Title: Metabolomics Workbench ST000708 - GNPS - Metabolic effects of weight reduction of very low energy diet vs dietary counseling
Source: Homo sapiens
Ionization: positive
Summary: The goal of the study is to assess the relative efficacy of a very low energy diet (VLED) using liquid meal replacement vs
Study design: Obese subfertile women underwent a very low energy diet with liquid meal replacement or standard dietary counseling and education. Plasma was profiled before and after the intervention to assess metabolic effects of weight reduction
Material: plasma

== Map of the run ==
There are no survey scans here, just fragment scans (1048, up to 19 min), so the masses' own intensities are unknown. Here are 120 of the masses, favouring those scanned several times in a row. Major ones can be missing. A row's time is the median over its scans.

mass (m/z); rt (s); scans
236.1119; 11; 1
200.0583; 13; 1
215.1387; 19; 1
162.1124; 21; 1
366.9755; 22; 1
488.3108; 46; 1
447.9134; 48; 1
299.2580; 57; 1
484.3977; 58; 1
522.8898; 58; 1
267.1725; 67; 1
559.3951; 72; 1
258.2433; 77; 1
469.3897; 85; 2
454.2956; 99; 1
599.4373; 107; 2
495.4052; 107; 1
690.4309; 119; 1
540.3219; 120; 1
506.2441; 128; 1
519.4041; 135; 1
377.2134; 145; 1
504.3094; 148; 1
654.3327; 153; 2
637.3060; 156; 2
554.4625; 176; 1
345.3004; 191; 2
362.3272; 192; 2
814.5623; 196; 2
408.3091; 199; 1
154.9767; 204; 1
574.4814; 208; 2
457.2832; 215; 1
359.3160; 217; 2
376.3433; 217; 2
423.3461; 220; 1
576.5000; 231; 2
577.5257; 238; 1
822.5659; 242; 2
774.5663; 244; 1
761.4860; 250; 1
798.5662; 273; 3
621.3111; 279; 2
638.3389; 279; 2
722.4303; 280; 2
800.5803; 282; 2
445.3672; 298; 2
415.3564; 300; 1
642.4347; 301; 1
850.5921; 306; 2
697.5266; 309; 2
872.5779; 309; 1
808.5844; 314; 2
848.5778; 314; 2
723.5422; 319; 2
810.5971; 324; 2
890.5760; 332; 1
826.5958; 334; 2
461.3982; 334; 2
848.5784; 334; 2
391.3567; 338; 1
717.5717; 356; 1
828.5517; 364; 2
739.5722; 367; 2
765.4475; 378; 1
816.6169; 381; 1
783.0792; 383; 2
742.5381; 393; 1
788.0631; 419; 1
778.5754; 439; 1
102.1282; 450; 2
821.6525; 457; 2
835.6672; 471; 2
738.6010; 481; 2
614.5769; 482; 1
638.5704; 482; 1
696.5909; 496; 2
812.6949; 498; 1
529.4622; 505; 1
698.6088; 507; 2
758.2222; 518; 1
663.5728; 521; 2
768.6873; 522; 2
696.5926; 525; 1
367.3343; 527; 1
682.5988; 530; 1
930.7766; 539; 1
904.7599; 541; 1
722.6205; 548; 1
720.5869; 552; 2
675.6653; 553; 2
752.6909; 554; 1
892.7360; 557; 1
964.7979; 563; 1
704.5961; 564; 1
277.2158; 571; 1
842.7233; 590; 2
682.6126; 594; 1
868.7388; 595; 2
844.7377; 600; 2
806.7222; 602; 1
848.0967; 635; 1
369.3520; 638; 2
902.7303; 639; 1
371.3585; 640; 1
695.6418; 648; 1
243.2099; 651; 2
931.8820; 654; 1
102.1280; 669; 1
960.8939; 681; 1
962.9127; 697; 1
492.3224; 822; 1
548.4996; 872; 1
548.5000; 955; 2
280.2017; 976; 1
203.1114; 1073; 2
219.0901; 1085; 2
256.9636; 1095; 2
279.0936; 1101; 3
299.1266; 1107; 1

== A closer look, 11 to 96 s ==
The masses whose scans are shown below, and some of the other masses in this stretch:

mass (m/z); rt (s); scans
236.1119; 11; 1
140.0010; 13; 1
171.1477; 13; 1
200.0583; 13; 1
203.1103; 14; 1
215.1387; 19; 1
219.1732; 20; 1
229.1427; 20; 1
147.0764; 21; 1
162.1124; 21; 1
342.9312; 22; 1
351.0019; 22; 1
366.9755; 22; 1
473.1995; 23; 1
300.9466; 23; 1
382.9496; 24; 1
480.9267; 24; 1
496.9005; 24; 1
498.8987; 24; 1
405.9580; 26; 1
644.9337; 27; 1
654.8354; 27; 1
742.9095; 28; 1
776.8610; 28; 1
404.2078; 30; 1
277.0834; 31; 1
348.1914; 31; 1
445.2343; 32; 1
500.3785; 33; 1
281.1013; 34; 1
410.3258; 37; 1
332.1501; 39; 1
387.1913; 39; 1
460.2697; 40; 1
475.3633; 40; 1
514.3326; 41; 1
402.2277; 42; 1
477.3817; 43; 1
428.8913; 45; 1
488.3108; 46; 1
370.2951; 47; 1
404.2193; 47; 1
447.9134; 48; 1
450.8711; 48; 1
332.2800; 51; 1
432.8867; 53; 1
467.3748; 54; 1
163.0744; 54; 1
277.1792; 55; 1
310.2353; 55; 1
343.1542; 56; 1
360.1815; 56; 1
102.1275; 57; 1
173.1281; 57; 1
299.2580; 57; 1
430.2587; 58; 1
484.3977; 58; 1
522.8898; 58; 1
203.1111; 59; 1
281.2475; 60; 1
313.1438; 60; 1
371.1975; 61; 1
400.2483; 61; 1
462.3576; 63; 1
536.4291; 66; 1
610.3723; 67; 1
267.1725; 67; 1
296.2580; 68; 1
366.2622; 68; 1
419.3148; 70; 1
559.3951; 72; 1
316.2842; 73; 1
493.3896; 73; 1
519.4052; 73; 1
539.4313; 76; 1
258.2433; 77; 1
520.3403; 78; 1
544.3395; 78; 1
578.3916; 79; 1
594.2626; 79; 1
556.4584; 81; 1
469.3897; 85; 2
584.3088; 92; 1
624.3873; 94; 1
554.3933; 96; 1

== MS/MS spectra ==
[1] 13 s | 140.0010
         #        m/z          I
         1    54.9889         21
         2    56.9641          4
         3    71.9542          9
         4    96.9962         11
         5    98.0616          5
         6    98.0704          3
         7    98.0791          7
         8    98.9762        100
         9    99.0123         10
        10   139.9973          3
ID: Likely inorganic or metal-containing ion.

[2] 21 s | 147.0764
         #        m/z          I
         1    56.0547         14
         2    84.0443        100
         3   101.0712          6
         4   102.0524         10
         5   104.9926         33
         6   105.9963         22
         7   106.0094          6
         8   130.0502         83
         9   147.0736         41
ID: [M+H]+, C5H10N2O3, N=C(O)CCC(N)C(=O)O, Glutamine [level 2].
Peaks: 130.0502 C5H8NO3+ loss of NH3 | 101.0712 C4H9N2O+ loss of CH2O2 | 84.0443 C4H6NO+ loss of CH5NO2

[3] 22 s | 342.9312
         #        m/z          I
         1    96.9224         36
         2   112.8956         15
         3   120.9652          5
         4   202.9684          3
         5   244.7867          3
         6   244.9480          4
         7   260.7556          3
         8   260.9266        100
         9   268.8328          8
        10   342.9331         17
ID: Likely inorganic or metal-containing ion.

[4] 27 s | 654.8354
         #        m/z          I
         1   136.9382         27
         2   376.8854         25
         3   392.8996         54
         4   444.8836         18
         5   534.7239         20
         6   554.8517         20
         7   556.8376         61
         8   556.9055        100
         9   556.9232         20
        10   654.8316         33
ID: Likely inorganic or metal-containing ion.

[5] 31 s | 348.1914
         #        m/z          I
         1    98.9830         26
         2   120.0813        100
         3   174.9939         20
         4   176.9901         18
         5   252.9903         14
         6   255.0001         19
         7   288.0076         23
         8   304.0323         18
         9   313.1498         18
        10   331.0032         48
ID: Small ions: 120.0813 C8H10N+. Commonly read as 120.0813 (phenylalanine immonium), though other structures fit.

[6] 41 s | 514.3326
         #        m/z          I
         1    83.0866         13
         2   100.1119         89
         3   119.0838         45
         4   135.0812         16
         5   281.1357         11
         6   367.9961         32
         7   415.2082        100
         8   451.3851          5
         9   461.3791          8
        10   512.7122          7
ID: Small ions: 135.0812 C9H11O+, 100.1119 C6H14N+.

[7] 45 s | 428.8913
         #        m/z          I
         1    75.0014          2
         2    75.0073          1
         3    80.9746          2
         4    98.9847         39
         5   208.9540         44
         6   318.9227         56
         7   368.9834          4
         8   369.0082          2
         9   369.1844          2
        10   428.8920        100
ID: Ion formula C9H16Cl6O4P+; adduct and structure open.

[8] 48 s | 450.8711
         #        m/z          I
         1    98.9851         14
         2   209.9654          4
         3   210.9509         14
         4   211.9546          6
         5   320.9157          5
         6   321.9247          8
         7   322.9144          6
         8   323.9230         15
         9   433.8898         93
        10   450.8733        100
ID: Tentative composition C9H15Cl6NaO4P+. This ion alone may not settle the call.

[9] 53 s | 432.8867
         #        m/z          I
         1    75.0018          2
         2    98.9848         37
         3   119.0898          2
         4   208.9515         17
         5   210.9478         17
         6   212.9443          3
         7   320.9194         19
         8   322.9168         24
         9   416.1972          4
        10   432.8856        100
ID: Likely inorganic or metal-containing ion.

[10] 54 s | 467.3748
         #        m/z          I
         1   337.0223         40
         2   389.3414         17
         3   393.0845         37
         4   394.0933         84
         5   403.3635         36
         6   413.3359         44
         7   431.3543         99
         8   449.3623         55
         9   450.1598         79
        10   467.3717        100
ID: Tentative composition C28H51O5+. This scan alone may not settle the call.

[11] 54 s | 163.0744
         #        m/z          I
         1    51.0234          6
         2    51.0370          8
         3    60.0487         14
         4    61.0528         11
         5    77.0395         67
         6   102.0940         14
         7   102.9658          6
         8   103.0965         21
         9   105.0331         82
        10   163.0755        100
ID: Tentative composition C10H11O2+. This scan alone may not settle the call.
Peaks: 163.0755 precursor | 105.0331 C7H5O+ loss of C3H6O | 77.0395 C6H5+ loss of C4H6O2 | 51.0234 C4H3+
Chance of each structure: 26% Allyl benzoate, C=CCOC(=O)c1ccccc1 as [M+H]+ | 6% Benzoylacetone, CC(=O)CC(=O)c1ccccc1 as [M+H]+ | 3% cyclopropyl benzoate, O=C(OC1CC1)c1ccccc1 as [M+H]+ | 3% 3-hydroxypropyl benzoate, O=C(OCCCO)c1ccccc1 as [M+H-H2O]+ | 3% 2-hydroxypropyl benzoate, CC(O)COC(=O)c1ccccc1 as [M+H-H2O]+ | 59% something else

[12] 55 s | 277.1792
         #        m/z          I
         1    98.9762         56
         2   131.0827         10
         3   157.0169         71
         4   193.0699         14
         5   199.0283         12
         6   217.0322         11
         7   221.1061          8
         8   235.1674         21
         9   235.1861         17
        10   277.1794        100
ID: Tentative composition C17H25O3+. This scan alone may not settle the call. Some main peaks are unassigned, so the spectrum may be mixed.

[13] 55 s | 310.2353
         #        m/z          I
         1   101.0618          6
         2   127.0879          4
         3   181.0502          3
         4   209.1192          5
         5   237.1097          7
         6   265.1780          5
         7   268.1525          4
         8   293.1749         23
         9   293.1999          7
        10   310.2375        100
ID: Ion formula C16H33NNaO3+; adduct and structure open. This ion alone may not settle the call.

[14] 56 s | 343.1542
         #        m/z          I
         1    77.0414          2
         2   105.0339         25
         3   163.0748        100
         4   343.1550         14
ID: [M+H]+ of C20H22O5; best candidate, uncertain: Di(propylene glycol) dibenzoate, CC(COCC(C)OC(=O)c1ccccc1)OC(=O)c1ccccc1.
Peaks: 343.1550 precursor | 163.0748 C10H11O2+ | 105.0339 C7H5O+
Chance of each structure for C20H22O5 [M+H]+: 69% Di(propylene glycol) dibenzoate, CC(COCC(C)OC(=O)c1ccccc1)OC(=O)c1ccccc1 | 9% 2-(2-benzoyloxypropoxy)propyl benzoate, CC(COC(=O)c1ccccc1)OCC(C)OC(=O)c1ccccc1 | 8% 3-(3-benzoyloxypropoxy)propyl benzoate, O=C(OCCCOCCCOC(=O)c1ccccc1)c1ccccc1 | 8% 2-(1-benzoyloxypropan-2-yloxy)propyl benzoate, CC(COC(=O)c1ccccc1)OC(C)COC(=O)c1ccccc1 | 6% something else

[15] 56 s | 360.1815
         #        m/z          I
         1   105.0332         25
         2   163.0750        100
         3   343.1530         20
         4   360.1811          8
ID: Appears at about the same time as scan 14, and together they fit one molecule, C20H22O5, as [M+H]+ there and [M+NH4]+ here. Tentatively Di(propylene glycol) dibenzoate, CC(COCC(C)OC(=O)c1ccccc1)OC(=O)c1ccccc1 or a related isomer (C20H22O5, [M+NH4]+).
Peaks: 360.1811 precursor | 343.1530 C20H23O5+ loss of NH3 | 163.0750 C10H11O2+ | 105.0332 C7H5O+
Chance of each structure for C20H22O5 [M+NH4]+: 40% Di(propylene glycol) dibenzoate, CC(COCC(C)OC(=O)c1ccccc1)OC(=O)c1ccccc1 | 8% 3-(3-benzoyloxypropoxy)propyl benzoate, O=C(OCCCOCCCOC(=O)c1ccccc1)c1ccccc1 | 4% 2-(2-benzoyloxypropoxy)propyl benzoate, CC(COC(=O)c1ccccc1)OCC(C)OC(=O)c1ccccc1 | 3% 2-(1-benzoyloxypropan-2-yloxy)propyl benzoate, CC(COC(=O)c1ccccc1)OC(C)COC(=O)c1ccccc1 | 45% something else

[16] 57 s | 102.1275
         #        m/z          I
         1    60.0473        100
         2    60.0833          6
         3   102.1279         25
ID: Tentative composition C6H16N+. Some main peaks are unassigned, so the spectrum may be mixed.

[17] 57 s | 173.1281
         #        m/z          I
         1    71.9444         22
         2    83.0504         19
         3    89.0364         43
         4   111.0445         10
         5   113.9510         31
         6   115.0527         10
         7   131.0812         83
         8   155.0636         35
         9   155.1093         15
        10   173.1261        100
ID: Mass differences fit C3H6 to 131.0812. Small ions: 131.0812 C5H11N2O2+.

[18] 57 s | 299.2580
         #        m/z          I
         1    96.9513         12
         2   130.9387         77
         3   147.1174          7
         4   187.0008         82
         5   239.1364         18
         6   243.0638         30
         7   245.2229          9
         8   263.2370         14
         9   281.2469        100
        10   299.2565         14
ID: Ion formula C18H35O3+; adduct and structure open. This scan alone may not settle the call. Some main peaks are unassigned, so the spectrum may be mixed.

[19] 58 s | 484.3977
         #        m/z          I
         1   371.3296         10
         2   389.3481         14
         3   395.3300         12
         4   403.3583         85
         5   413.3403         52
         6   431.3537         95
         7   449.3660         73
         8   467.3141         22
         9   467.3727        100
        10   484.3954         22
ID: Tentative composition C28H54NO5+.
Peaks: 484.3954 precursor | 467.3727 C28H51O5+ loss of NH3 | 431.3537 C28H47O3+ loss of 2 H2O + NH3 | 413.3403 C28H45O2+ | 403.3583 C27H47O2+ | 395.3300 C28H43O+ | 371.3296 C26H43O+

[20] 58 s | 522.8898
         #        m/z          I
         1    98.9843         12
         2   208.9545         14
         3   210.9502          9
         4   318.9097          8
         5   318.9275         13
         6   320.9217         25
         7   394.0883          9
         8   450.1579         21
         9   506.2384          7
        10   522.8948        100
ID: Likely inorganic or metal-containing ion. This scan alone may not settle the call.

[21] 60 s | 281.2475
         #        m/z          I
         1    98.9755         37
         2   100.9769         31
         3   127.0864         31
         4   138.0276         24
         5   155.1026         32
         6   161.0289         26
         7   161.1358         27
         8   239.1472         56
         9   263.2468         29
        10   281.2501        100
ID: Unknown.

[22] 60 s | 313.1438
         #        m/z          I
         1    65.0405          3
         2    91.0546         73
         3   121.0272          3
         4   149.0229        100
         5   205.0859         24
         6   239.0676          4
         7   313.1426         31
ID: [M+H]+ of C19H20O4; probably Benzyl butyl phthalate, CCCCOC(=O)c1ccccc1C(=O)OCc1ccccc1 or a near isomer. Class: Benzene and substituted derivatives.
Peaks: 313.1426 precursor | 205.0859 C12H13O3+ | 149.0229 C8H5O3+ | 91.0546 C7H7+
Chance of each structure for C19H20O4 [M+H]+: 45% Benzyl butyl phthalate, CCCCOC(=O)c1ccccc1C(=O)OCc1ccccc1 | 55% something else

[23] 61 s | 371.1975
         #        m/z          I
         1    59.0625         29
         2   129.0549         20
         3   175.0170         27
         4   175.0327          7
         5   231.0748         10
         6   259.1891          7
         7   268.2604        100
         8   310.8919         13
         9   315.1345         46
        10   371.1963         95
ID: Mass differences fit C4H8 to 315.1345. Small ions: 129.0549 C6H9O3+.

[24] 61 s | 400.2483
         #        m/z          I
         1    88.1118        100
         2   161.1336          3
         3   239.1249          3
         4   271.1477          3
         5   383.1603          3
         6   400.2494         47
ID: Small ions: 88.1118 C5H14N+. Ranked ion formulas (unconfirmed): C24H34NO4+, score 0.69. The first would be C24H33NO4 as [M+H]+.

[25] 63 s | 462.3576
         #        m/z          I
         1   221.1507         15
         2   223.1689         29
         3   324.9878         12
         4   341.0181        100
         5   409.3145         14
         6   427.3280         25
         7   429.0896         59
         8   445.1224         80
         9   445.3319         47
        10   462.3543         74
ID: Tentative composition C28H48NO4+. This scan alone may not settle the call. Some main peaks are unassigned, so the spectrum may be mixed.

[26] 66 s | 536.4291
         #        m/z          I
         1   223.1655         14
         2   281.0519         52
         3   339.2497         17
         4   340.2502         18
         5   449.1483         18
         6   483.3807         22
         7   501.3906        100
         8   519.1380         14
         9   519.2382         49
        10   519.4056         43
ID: Tentative composition C32H58NO5+. This scan alone may not settle the call.

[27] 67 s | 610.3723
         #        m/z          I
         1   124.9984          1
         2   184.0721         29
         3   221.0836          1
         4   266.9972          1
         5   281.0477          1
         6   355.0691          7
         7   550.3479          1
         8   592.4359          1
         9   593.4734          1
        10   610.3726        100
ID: Ion formula C29H57NO10P+; adduct and structure open. Class: Glycerophospholipids.

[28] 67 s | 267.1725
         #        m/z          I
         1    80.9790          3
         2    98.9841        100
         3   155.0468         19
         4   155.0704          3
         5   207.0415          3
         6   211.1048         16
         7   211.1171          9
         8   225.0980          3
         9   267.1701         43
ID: Best structure, with high confidence: Tributyl phosphate, CCCCOP(=O)(OCCCC)OCCCC (C12H27O4P, [M+H]+). Class: Organic phosphoric acids and derivatives.
Peaks: 267.1701 precursor | 155.0468 C4H12O4P+ | 98.9841 H4O4P+
Chance of each structure for C12H27O4P [M+H]+: 91% Tributyl phosphate, CCCCOP(=O)(OCCCC)OCCCC | 9% something else

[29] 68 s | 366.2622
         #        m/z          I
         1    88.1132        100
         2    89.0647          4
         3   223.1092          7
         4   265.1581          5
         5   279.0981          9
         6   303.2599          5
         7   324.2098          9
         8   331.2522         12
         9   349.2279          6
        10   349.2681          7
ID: Tentative composition C21H36NO4+. This scan alone may not settle the call.

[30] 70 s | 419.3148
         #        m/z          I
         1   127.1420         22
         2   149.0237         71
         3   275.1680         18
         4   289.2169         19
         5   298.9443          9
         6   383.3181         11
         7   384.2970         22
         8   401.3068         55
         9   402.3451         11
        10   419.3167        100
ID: Ion formula C26H43O4+; adduct and structure open.
Peaks: 419.3167 precursor | 401.3068 C26H41O3+ loss of H2O | 289.2169 C19H29O2+ | 149.0237 C8H5O3+
Chance of each structure for C26H42O4 [M+H]+: 17% Diisononyl phthalate, CC(C)CCCCCCOC(=O)c1ccccc1C(=O)OCCCCCCC(C)C | 5% 2-(15-methylheptadecoxycarbonyl)benzoic acid, CCC(C)CCCCCCCCCCCCCCOC(=O)c1ccccc1C(=O)O | 4% Dinonyl phthalate, CCCCCCCCCOC(=O)c1ccccc1C(=O)OCCCCCCCCC | 4% CCCCCCCCCCCCOC(=O)c1ccccc1C(=O)OC(C)C(C)(C)C | 4% Octyl decyl phthalate, CCCCCCCCCCOC(=O)c1ccccc1C(=O)OCCCCCCCC | 66% something else

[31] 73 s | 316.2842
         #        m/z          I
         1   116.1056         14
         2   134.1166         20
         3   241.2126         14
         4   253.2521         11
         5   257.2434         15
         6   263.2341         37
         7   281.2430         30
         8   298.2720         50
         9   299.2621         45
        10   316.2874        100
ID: Small ions: 134.1166 C6H16NO2+.

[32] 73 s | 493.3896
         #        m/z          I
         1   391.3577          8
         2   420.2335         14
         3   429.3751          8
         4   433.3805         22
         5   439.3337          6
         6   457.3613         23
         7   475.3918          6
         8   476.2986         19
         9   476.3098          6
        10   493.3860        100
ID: Ion formula C30H53O5+; adduct and structure open. This scan alone may not settle the call.

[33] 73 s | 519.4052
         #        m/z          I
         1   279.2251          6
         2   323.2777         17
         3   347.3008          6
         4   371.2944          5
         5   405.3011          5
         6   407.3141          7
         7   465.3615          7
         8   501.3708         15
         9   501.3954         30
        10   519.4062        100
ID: Tentative composition C32H55O5+.

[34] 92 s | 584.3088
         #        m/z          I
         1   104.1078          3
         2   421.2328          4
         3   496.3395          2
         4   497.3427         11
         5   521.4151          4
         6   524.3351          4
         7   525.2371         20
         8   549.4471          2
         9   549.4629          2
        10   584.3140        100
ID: Mass differences fit C3H9N to 525.2371. Small ions: 104.1078 C5H14NO+. Commonly read as 104.1078 (choline), though other structures fit.

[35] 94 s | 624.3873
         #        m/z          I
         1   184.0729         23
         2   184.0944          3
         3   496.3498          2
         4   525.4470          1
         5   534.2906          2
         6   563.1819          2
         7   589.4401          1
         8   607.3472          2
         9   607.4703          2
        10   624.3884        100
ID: Tentative composition C30H59NO10P+.
Peaks: 624.3884 precursor | 184.0729 C5H15NO4P+

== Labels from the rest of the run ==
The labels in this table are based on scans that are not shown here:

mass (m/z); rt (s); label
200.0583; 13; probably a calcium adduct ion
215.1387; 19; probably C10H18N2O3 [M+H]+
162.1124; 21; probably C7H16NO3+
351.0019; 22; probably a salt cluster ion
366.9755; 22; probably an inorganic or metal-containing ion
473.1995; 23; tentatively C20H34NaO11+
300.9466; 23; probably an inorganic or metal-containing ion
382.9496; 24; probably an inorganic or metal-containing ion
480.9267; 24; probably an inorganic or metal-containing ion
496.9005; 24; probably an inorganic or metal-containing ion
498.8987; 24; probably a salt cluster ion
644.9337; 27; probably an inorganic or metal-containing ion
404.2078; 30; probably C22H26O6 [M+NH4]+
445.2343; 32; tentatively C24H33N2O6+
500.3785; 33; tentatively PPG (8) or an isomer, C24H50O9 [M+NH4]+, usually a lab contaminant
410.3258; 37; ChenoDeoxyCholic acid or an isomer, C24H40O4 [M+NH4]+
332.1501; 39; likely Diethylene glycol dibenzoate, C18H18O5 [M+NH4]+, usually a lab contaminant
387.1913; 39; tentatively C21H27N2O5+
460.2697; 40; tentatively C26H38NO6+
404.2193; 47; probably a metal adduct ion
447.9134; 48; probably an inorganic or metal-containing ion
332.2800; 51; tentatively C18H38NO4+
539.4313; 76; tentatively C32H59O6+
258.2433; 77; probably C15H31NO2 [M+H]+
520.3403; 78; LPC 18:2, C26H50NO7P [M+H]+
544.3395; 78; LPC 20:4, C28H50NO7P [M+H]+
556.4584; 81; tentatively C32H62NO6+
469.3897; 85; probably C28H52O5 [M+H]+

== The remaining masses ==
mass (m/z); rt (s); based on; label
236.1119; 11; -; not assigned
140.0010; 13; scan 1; probably an inorganic or metal-containing ion
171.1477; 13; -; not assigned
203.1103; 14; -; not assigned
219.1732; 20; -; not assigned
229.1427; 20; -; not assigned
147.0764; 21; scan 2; putatively Glutamine, C5H10N2O3 [M+H]+
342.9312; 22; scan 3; probably an inorganic or metal-containing ion
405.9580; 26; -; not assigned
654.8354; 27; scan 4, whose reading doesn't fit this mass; not assigned
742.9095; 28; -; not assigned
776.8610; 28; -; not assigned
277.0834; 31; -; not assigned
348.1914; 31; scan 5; not assigned
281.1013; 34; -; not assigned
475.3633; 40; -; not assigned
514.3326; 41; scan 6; not assigned
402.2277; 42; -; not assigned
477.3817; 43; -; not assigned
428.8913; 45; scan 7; probably C9H16Cl6O4P+
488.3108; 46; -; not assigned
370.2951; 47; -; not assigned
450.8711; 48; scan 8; tentatively C9H15Cl6NaO4P+
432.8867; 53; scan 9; probably an inorganic or metal-containing ion
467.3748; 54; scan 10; tentatively C28H51O5+
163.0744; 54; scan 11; tentatively C10H11O2+
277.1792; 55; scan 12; tentatively C17H25O3+ (the spectrum may be mixed)
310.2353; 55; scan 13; probably C16H33NNaO3+
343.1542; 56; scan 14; tentatively Di(propylene glycol) dibenzoate, C20H22O5 [M+H]+, usually a lab contaminant
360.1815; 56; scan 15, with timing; probably [M+NH4]+ of the molecule that gives 343.1542 (tentatively Di(propylene glycol) dibenzoate), usually a lab contaminant
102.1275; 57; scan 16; tentatively C6H16N+ (the spectrum may be mixed)
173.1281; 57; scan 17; not assigned
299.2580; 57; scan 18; probably C18H35O3+ (the spectrum may be mixed)
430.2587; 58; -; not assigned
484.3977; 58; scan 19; tentatively C28H54NO5+
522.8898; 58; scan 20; probably an inorganic or metal-containing ion
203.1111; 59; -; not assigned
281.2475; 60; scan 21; not assigned
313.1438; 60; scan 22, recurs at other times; likely Benzyl butyl phthalate or an isomer, C19H20O4 [M+H]+, usually a lab contaminant (perhaps background, or a peak's tail)
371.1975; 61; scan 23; not assigned
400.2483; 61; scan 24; not assigned
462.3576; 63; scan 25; tentatively C28H48NO4+ (the spectrum may be mixed)
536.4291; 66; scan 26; tentatively C32H58NO5+
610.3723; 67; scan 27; C29H57NO10P+
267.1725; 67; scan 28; Tributyl phosphate, C12H27O4P [M+H]+, usually a lab contaminant
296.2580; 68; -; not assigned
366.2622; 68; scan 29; tentatively C21H36NO4+
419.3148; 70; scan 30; C26H43O4+
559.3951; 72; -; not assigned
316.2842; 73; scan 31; not assigned
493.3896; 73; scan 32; probably C30H53O5+
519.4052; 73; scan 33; tentatively C32H55O5+
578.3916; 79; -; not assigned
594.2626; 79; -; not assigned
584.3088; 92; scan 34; not assigned
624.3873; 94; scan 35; tentatively C30H59NO10P+
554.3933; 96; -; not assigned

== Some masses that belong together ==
- At 56 s, 2 masses probably come from one molecule, tentatively Di(propylene glycol) dibenzoate (C20H22O5), usually a lab contaminant: 343.1542 [M+H]+ and 360.1815 [M+NH4]+.